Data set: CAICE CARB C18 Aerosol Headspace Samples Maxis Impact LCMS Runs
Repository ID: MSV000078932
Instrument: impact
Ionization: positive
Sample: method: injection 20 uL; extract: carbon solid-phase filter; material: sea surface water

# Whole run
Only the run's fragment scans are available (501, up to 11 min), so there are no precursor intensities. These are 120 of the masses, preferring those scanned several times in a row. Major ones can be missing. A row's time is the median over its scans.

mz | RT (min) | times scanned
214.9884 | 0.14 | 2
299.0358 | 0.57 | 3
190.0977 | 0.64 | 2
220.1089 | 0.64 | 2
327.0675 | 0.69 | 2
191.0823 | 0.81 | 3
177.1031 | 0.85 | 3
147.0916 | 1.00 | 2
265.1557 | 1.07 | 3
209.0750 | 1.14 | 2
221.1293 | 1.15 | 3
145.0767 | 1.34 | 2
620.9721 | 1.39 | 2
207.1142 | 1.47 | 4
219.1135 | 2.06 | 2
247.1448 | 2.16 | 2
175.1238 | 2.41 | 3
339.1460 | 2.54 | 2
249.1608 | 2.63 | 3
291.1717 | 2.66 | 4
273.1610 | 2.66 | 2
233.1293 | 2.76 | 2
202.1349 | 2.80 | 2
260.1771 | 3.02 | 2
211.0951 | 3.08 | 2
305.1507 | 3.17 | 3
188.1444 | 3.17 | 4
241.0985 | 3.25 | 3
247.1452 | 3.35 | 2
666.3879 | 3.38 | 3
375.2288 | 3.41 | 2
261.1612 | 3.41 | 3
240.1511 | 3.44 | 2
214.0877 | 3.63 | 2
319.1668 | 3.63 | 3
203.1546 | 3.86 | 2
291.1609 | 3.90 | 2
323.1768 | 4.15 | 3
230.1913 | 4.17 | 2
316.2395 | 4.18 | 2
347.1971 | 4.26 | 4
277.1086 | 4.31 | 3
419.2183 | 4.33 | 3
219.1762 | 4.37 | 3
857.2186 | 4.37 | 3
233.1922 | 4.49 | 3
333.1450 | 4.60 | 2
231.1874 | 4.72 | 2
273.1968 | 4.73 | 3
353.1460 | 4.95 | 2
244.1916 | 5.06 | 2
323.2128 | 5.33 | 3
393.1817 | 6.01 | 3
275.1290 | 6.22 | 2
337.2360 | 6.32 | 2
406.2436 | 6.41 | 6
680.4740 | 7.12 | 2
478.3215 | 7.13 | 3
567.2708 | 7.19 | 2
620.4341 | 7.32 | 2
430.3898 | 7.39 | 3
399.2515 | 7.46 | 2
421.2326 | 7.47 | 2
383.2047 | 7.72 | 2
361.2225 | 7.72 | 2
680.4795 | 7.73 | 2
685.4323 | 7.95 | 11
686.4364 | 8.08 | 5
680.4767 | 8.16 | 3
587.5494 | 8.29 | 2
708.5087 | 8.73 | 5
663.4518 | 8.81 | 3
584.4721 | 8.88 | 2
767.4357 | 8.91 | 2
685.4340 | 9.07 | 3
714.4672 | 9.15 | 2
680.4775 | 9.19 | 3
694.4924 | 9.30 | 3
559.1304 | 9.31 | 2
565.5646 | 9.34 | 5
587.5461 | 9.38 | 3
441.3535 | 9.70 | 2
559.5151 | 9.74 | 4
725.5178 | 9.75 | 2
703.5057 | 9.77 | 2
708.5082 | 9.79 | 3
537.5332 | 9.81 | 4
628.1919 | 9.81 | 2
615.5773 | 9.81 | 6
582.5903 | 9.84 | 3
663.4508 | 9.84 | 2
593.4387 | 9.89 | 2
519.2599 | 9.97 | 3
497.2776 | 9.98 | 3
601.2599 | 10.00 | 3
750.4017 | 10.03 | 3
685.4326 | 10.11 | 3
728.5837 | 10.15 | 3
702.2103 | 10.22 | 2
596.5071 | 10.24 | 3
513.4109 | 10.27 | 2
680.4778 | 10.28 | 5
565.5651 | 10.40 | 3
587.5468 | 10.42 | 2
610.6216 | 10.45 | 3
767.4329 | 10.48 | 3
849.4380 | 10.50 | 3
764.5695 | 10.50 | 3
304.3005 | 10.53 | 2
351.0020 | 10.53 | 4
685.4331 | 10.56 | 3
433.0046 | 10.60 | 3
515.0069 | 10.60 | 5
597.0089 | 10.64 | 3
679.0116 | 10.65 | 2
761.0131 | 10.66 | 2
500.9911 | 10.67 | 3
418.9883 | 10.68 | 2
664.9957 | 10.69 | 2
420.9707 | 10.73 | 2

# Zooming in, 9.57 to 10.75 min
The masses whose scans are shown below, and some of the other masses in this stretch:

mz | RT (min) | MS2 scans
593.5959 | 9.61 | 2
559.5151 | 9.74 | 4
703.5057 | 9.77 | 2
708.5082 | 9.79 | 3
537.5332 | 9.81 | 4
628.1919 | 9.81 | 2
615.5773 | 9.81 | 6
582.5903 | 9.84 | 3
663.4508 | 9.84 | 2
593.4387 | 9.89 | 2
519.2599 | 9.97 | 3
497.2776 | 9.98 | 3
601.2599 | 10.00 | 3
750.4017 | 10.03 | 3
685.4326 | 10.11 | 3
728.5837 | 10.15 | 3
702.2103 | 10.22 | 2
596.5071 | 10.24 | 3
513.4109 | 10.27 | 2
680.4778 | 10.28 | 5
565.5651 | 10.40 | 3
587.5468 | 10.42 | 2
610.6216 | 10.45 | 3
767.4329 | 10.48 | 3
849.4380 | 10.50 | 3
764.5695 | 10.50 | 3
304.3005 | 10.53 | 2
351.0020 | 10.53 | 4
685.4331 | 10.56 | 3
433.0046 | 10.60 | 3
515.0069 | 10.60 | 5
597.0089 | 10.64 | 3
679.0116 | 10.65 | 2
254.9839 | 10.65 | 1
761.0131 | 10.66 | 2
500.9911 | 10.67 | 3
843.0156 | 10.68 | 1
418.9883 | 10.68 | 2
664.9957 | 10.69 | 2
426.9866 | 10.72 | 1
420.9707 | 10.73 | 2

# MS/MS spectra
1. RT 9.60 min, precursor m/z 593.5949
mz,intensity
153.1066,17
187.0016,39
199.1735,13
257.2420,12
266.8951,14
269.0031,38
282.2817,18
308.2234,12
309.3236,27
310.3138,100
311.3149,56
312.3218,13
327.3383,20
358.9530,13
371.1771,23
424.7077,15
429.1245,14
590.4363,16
Ion formula probably C38H77N2O2+. Some main peaks are unassigned, so the spectrum may be mixed.

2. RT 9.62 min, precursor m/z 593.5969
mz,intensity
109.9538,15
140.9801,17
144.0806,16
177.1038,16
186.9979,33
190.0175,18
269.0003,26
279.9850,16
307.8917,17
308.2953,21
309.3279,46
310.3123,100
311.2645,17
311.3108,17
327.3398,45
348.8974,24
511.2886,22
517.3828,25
Ion formula probably C38H77N2O2+. Some main peaks are unassigned, so the spectrum may be mixed.

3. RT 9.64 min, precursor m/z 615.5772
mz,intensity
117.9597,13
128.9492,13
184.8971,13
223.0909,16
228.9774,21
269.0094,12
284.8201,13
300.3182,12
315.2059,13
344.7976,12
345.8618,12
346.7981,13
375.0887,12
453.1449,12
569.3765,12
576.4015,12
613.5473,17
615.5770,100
Ion formula probably C38H76N2NaO2+. Another ion of the same compound would help confirm this. Some main peaks are unassigned, so the spectrum may be mixed.

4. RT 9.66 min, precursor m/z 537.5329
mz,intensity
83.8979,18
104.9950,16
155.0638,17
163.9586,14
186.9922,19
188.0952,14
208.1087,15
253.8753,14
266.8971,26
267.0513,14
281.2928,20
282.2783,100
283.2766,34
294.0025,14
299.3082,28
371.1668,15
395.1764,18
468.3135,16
Ion formula probably C34H69N2O2+. Some main peaks are unassigned, so the spectrum may be mixed.

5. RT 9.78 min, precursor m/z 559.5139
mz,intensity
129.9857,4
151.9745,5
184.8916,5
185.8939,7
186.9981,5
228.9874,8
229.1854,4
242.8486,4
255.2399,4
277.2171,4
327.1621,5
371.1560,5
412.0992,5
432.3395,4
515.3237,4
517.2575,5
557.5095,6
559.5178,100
Ion formula probably C34H68N2NaO2+. Another ion of the same compound would help confirm this.

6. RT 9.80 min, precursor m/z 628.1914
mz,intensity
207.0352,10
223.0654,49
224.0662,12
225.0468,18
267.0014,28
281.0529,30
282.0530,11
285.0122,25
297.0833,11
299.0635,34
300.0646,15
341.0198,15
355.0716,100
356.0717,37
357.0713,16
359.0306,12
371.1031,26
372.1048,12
Level 4: C27H34NO16+.
Annotated peaks:
  m/z 297.0833 C10H17O10+

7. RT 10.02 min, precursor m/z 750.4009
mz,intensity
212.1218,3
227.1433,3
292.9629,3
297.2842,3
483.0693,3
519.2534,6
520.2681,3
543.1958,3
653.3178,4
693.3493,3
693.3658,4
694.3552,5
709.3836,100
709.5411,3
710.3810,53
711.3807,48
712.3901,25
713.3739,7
Candidate ion formulas, none certain: C39H60NO13+, score 0.10.

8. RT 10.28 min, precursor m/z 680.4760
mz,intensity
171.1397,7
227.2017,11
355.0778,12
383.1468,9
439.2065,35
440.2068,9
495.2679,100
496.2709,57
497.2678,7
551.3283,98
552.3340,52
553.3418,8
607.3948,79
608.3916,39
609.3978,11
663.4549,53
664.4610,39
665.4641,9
Ion formula probably C42H67NO4P+.
Annotated peaks:
  m/z 439.2065 C26H32O4P+
  m/z 495.2679 C30H40O4P+
  m/z 551.3283 C34H48O4P+
  m/z 553.3418 C34H50O4P+
  m/z 607.3948 C38H56O4P+ (loss of C4H11N)
  m/z 608.3916 C37H55NO4P+ (loss of C5H12)
  m/z 663.4549 C42H64O4P+ (loss of NH3)

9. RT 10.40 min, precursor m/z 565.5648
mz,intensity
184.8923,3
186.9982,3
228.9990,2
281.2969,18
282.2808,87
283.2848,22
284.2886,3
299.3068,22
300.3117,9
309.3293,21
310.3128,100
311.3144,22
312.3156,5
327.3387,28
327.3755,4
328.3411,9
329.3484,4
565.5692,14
Likely N-[2-(hexadecanoylamino)ethyl]octadecanamide, CCCCCCCCCCCCCCCCCC(=O)NCCNC(=O)CCCCCCCCCCCCCCC or a close isomer (C36H72N2O2, [M+H]+).
Annotated peaks:
  m/z 281.2969 C18H37N2+
  m/z 282.2808 C18H36NO+
  m/z 299.3068 C18H39N2O+
  m/z 309.3293 C20H41N2+
  m/z 310.3128 C20H40NO+
  m/z 327.3387 C20H43N2O+
  m/z 565.5692 C36H73N2O2+ (precursor)

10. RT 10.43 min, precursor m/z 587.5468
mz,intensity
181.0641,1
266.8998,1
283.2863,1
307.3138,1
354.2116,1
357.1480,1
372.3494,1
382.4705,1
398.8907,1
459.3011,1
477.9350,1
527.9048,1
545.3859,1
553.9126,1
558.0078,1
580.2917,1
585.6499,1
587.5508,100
Elutes with scan 9, and the two masses fit one molecule, C36H72N2O2, as [M+H]+ there and [M+Na]+ here. That would make the ion C36H72N2NaO2+.

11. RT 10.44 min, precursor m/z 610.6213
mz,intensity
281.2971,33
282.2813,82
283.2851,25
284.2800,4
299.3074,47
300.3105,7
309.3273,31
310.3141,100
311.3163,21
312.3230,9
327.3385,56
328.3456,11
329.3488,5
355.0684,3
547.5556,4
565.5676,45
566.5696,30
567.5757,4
Losses from the precursor: C2H7N to 565.5676. Candidate ion formulas, none certain: C38H80N3O2+, score 0.25.

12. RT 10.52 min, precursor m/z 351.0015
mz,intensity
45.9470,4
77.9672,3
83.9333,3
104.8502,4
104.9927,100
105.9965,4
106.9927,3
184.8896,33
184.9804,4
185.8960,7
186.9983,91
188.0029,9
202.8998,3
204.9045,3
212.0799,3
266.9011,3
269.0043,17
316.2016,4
Probably not a sample metabolite as such: salt cluster ion, C8H12O8Na5+. A better scan would help confirm this.

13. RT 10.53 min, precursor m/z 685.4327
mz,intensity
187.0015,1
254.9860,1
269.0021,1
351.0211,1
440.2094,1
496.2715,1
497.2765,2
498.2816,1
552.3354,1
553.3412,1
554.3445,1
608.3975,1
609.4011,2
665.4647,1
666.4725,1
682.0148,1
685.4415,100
[M+Na]+ of C42H63O4P, probably Tris(2,4-di-tert-butylphenyl)phosphate, CC(C)(C)c1ccc(OP(=O)(Oc2ccc(C(C)(C)C)cc2C(C)(C)C)Oc2ccc(C(C)(C)C)cc2C(C)(C)C)c(C(C)(C)C)c1. Another ion of the same compound would help confirm this.

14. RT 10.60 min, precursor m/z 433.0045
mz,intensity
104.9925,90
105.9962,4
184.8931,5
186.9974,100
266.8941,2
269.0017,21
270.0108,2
Probably not a sample metabolite as such: salt cluster ion, C10H15O10Na6+.

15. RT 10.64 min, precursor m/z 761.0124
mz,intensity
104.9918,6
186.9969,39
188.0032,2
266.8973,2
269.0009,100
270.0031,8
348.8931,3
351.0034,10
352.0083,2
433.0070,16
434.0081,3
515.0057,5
Probably not a sample metabolite as such: salt cluster ion, C18H27O18Na10+.

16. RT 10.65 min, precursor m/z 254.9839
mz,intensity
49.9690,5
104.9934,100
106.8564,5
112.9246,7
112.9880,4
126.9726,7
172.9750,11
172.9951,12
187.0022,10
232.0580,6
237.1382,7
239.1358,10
Probably not a sample metabolite as such: salt cluster ion, C5H7O6Na4+.

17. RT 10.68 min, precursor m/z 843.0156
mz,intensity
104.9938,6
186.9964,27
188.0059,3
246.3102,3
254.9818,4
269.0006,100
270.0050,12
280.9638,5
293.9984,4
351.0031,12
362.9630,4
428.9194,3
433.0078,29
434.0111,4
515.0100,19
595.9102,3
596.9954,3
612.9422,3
Probably not a sample metabolite as such: salt cluster ion, C20H30O20Na11+. A better scan would help confirm this.

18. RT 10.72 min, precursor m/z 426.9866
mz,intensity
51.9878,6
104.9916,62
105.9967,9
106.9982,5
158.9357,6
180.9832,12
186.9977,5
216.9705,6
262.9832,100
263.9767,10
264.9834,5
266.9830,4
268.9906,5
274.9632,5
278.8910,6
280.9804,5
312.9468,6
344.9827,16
Reads as inorganic or metal-containing ion. A better scan would help confirm this.

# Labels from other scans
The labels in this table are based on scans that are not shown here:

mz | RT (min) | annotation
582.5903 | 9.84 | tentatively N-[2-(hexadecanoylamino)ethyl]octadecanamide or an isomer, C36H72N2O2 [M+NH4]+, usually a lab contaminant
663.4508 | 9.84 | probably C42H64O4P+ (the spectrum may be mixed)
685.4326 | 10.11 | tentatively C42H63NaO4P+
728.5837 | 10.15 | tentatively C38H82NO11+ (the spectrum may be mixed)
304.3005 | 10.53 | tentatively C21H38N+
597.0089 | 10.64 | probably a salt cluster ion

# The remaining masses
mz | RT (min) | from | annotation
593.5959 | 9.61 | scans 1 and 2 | tentatively C38H77N2O2+ (the spectrum may be mixed)
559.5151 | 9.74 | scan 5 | tentatively C34H68N2NaO2+
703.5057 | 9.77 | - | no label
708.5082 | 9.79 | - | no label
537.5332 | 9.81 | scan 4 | tentatively C34H69N2O2+ (the spectrum may be mixed)
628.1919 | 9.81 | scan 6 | C27H34NO16+
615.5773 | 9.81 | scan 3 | tentatively C38H76N2NaO2+ (the spectrum may be mixed)
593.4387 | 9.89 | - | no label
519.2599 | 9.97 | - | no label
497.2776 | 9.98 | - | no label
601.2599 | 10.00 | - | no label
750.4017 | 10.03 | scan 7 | no label
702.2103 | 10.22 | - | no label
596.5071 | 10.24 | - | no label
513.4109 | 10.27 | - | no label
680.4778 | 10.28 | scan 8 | tentatively C42H67NO4P+
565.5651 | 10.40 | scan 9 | likely N-[2-(hexadecanoylamino)ethyl]octadecanamide or an isomer, C36H72N2O2 [M+H]+, usually a lab contaminant
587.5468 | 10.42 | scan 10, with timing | probably [M+Na]+ of the molecule that gives 565.5651 (likely N-[2-(hexadecanoylamino)ethyl]octadecanamide or an isomer), usually a lab contaminant
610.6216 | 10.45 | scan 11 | no label
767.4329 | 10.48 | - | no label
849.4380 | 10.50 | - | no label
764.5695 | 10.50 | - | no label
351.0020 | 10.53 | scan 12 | probably a salt cluster ion
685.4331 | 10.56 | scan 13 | likely Tris(2,4-di-tert-butylphenyl)phosphate, C42H63O4P [M+Na]+, usually a lab contaminant
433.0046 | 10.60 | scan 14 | probably a salt cluster ion
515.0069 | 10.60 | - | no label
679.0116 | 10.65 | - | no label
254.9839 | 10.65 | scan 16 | probably a salt cluster ion
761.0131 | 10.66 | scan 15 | probably a salt cluster ion
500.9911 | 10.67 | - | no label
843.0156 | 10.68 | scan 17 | probably a salt cluster ion
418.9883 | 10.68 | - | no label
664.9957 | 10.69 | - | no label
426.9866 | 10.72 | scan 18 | probably an inorganic or metal-containing ion
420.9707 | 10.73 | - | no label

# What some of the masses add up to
- At 10.40 min, 2 masses probably come from one molecule, likely N-[2-(hexadecanoylamino)ethyl]octadecanamide or an isomer (C36H72N2O2), usually a lab contaminant: 565.5651 [M+H]+ and 587.5468 [M+Na]+.